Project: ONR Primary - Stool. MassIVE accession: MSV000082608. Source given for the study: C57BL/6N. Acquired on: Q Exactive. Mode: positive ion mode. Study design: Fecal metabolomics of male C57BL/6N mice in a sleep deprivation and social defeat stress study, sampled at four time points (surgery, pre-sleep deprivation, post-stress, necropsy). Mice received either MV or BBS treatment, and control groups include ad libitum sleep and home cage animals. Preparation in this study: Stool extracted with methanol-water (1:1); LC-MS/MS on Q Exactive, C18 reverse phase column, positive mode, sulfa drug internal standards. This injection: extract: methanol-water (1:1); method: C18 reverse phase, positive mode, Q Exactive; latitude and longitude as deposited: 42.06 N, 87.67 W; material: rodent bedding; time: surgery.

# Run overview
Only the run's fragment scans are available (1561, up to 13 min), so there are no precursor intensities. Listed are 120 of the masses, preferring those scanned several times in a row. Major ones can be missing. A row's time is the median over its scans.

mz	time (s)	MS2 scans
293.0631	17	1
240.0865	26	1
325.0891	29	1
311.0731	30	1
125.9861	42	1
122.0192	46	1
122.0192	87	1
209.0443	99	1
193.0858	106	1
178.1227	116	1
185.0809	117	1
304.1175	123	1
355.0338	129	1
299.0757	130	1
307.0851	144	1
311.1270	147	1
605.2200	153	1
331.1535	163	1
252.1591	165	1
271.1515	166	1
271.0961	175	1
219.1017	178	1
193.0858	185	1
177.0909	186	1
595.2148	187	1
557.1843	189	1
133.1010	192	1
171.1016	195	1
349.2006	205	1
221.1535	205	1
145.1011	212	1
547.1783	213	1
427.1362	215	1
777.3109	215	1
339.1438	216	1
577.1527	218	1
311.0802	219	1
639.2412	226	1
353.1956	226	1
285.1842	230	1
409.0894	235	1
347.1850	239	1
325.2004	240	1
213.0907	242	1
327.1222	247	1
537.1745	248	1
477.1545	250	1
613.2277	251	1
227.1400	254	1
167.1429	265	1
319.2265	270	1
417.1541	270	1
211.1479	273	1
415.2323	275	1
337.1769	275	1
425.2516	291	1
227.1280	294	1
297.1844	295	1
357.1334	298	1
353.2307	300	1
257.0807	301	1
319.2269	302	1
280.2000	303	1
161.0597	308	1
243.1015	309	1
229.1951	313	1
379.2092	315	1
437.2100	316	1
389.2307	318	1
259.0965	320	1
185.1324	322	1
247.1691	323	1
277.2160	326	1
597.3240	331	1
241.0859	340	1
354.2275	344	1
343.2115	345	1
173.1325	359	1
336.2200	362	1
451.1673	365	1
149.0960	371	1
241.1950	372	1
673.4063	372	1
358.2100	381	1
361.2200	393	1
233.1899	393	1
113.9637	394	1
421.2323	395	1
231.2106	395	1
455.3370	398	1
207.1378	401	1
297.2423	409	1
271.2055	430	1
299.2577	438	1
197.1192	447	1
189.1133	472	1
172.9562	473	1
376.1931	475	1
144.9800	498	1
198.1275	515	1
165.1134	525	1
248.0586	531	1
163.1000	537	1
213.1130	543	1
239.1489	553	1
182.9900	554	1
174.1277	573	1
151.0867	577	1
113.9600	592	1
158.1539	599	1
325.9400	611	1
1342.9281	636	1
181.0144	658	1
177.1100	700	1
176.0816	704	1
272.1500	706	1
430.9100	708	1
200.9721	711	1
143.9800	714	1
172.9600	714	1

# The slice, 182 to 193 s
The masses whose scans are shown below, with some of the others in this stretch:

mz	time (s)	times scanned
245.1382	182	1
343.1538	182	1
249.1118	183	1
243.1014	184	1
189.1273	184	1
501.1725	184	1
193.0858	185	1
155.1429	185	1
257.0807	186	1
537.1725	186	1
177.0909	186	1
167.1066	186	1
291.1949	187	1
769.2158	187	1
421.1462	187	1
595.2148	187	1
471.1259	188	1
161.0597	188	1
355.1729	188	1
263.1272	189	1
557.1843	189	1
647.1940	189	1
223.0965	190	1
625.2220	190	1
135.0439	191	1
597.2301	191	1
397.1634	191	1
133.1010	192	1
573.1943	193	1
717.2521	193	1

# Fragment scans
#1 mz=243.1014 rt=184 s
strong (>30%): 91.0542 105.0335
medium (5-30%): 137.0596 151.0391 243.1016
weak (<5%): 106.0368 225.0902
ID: Assigned product ions: 137.0596 C8H9O2+, 105.0335 C7H5O+, 91.0542 C7H7+. Ion formula C15H15O3+; adduct and structure open.

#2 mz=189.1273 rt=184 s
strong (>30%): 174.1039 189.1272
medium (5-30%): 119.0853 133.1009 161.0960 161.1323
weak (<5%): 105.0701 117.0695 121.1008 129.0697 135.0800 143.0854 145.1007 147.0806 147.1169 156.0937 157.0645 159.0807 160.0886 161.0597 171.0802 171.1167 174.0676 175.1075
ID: Assigned product ions: 161.1323 C12H17+, 133.1009 C10H13+, 119.0853 C9H11+. Ion formula C13H17O+; adduct and structure open.

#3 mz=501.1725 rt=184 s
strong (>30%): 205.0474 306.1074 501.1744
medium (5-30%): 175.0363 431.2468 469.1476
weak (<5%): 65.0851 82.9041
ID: Losses from the precursor: CH4O to 469.1476. Fragments: 469.1476 C23H26NaO9+, 205.0474 C9H10NaO4+, 175.0363 C8H8NaO3+. Best ion formula, uncertain: C24H30NaO10+.

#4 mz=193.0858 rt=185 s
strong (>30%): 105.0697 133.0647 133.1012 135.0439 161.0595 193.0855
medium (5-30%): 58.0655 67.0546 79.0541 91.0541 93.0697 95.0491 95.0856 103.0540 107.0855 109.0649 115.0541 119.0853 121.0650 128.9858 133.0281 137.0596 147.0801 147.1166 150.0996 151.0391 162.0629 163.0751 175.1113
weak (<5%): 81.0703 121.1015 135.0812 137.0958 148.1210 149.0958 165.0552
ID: Ion formula C11H13O3+; adduct and structure open.

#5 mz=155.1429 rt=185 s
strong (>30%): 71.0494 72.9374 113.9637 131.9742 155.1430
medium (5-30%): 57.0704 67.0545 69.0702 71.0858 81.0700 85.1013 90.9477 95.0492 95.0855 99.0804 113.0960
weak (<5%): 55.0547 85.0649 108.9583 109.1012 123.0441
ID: Losses from the precursor: C3H6 to 113.0960. Fragments: 85.1013 C6H13+, 71.0494 C4H7O+. Likely formula C10H18O ([M+H]+, ion C10H19O+). Some main peaks are unassigned, so the spectrum may be mixed.

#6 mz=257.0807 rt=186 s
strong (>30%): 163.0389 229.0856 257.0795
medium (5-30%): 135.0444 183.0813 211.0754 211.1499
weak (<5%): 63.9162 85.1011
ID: Assigned product ions: 229.0856 C14H13O3+, 211.0754 C14H11O2+, 163.0389 C9H7O3+. Ion formula C15H13O4+; adduct and structure open.

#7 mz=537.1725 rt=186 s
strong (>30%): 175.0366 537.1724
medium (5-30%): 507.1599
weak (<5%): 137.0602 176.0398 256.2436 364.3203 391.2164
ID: Likely formula C27H30O10 ([M+Na]+, ion C27H30NaO10+).
Ranked candidates for C27H30O10 [M+Na]+: COc1cc(C(CO)C(=O)c2ccc(OC(CO)C(O)c3ccc(O)c(OC)c3)c(OC)c2)ccc1O: 0.23 | other: 0.77

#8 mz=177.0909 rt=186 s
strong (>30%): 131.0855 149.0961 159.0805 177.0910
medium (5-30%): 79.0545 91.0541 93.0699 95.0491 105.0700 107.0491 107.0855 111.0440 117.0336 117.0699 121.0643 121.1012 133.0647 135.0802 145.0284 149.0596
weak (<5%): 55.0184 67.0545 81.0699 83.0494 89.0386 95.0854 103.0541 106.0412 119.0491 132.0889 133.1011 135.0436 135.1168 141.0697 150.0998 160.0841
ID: Peaks explained: 149.0961 C10H13O+, 131.0855 C10H11+. Ion formula C11H13O2+; adduct and structure open.

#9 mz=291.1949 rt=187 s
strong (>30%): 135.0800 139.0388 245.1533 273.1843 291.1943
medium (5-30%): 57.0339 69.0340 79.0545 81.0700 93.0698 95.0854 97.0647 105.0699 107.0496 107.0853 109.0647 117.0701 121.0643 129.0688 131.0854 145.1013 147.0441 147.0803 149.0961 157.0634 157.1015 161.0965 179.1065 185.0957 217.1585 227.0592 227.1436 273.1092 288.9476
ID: Fragment formulas: 139.0388 C7H7O3+, 135.0800 C9H11O+. Ion formula C18H27O3+; adduct and structure open.

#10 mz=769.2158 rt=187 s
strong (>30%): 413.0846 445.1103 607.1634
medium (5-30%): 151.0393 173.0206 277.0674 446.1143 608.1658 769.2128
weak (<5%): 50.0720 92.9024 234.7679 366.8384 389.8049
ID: Assigned ions: 607.1634 C26H32NaO15+, 445.1103 C20H22NaO10+, 413.0846 C19H18NaO9+, 173.0206 C8H6NaO3+. Likely formula C32H42O20 ([M+Na]+, ion C32H42NaO20+). Class: Tannins.
Ranked candidates for C32H42O20 [M+Na]+: COC(=O)CC1C(C(=O)OC)=COC(OC2OC(CO)C(O)C(O)C2O)C1=CCOC(=O)c1ccc(OC2OC(CO)C(O)C(O)C2O)c(OC)c1 (in silico): 0.18 | other: 0.82

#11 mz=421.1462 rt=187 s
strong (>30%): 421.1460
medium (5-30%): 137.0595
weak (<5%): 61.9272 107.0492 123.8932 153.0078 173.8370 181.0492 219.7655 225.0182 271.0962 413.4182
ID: Peaks explained: 181.0492 C9H9O4+, 137.0595 C8H9O2+. Best ion formula, uncertain: C19H26NaO9+.

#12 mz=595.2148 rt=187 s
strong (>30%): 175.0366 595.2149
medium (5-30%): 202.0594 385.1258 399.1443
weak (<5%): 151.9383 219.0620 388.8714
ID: Assigned ions: 399.1443 C22H23O7+, 385.1258 C19H22NaO7+, 175.0366 C8H8NaO3+. Likely formula C30H36O11 ([M+Na]+, ion C30H36NaO11+).
Ranked candidates for C30H36O11 [M+Na]+: COc1cc(C(O)C(CO)Oc2ccc(C(O)C(CO)Oc3ccc(C=CCO)cc3OC)cc2OC)ccc1O (in silico): 0.13 | COc1cc(C(O)C(CO)Oc2c(OC)cc(C3Oc4c(O)cc(CCCO)cc4C3CO)cc2OC)ccc1O (in silico): 0.06 | COc1cc(C(O)C(CO)Oc2ccc(C3OC(c4ccc(O)c(OC)c4)C(CO)C3CO)cc2OC)ccc1O: 0.03 | COc1ccc(C(O)C(CO)Oc2c(OC)cc(C3Oc4c(O)cc(CCCO)cc4C3CO)cc2OC)cc1O: 0.03 | other: 0.75

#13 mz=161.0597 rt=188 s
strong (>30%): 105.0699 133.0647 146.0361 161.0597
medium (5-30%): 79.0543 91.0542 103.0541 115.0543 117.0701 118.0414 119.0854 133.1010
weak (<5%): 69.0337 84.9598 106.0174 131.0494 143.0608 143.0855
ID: Peaks explained: 133.0647 C9H9O+, 105.0699 C8H9+. Ion formula C10H9O2+; adduct and structure open. Class: Cinnamic acids and derivatives.

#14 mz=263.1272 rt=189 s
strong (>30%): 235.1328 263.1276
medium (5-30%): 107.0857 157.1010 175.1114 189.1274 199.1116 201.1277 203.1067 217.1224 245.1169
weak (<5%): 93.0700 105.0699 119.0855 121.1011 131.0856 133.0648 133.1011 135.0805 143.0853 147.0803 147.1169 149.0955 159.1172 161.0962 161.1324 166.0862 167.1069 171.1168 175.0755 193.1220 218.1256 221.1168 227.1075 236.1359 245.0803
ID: Assigned product ions: 245.1169 C15H17O3+, 235.1328 C14H19O3+, 217.1224 C14H17O2+. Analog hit: Terrecyclic Acid | C=C1C(=O)CC2C3CCC(C(=O)O)C12CC3(C)C | [M+H]+ | delta +13.9793 | +O -H2. Likely C15H18O4, observed as [M+H]+. The scaffold is a hypothesis.

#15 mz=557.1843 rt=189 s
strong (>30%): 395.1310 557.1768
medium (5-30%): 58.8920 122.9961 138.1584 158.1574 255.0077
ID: Losses from the precursor: C6H10O5 to 395.1310. Best ion formula, uncertain: C23H34NaO14+.

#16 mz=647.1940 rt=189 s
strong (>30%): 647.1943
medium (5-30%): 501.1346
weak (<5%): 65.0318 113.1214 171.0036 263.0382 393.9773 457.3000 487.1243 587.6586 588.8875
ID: Peaks explained: 487.1243 C24H23O11+, 263.0382 C7H12NaO9+. Best ion formula, uncertain: C29H36NaO15+.

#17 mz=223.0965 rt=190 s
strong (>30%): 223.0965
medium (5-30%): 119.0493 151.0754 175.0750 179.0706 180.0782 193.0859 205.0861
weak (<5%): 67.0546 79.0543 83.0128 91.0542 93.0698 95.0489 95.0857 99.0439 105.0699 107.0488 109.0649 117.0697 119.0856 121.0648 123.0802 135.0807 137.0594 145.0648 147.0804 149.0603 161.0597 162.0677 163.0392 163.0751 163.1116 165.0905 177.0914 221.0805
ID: Fragments: 179.0706 C10H11O3+, 175.0750 C11H11O2+, 151.0754 C9H11O2+, 119.0493 C8H7O+. Likely formula C12H14O4 ([M+H]+, ion C12H15O4+).

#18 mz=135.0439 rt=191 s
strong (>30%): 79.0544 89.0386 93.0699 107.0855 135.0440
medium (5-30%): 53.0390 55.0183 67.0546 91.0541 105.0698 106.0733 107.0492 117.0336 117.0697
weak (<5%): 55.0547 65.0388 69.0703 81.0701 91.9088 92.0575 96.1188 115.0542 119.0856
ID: Losses from the precursor: H2O to 117.0336, CO to 107.0492, CO2 to 91.0541, CH2O2 to 89.0386. Assigned ions: 107.0492 C7H7O+, 89.0386 C7H5+, 79.0544 C6H7+. Likely formula C8H6O2 ([M+H]+, ion C8H7O2+).
Ranked candidates for C8H6O2 [M+H]+: Phthalide, O=C1OCc2ccccc21: 0.05 | cycloocta-2,5,7-triene-1,4-dione, O=c1ccccc(=O)cc1: 0.05 | 4H-1-benzofuran-2-one, O=C1C=C2CC=CC=C2O1: 0.04 | Phthalaldehyde, O=Cc1ccccc1C=O: 0.03 | other: 0.83

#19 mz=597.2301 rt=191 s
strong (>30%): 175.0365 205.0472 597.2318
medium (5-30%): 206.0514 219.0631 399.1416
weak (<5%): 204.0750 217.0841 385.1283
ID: Assigned product ions: 399.1416 C20H24NaO7+, 219.0631 C10H12NaO4+, 205.0472 C9H10NaO4+, 175.0365 C8H8NaO3+. Likely formula C30H38O11 ([M+Na]+, ion C30H38NaO11+). Class: Dibenzylbutane lignans.

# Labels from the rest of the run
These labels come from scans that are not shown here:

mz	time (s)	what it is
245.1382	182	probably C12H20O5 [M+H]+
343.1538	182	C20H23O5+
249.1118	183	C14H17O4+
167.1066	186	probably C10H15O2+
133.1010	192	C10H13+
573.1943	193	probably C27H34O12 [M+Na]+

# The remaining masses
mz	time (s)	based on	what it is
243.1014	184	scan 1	C15H15O3+
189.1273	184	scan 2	C13H17O+
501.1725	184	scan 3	tentatively C24H30NaO10+
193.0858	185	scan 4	C11H13O3+
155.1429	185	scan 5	probably C10H18O [M+H]+ (the spectrum may be mixed)
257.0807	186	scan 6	C15H13O4+
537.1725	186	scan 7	probably C27H30O10 [M+Na]+
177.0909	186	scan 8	C11H13O2+
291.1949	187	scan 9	C18H27O3+
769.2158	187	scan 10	probably C32H42O20 [M+Na]+
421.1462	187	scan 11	tentatively C19H26NaO9+
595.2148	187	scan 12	probably C30H36O11 [M+Na]+
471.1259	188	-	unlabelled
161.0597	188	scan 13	C10H9O2+
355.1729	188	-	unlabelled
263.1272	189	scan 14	probably C15H18O4 [M+H]+
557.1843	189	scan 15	tentatively C23H34NaO14+
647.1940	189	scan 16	tentatively C29H36NaO15+
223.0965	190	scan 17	probably C12H14O4 [M+H]+
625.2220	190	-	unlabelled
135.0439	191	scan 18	probably C8H6O2 [M+H]+
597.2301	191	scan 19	probably C30H38O11 [M+Na]+
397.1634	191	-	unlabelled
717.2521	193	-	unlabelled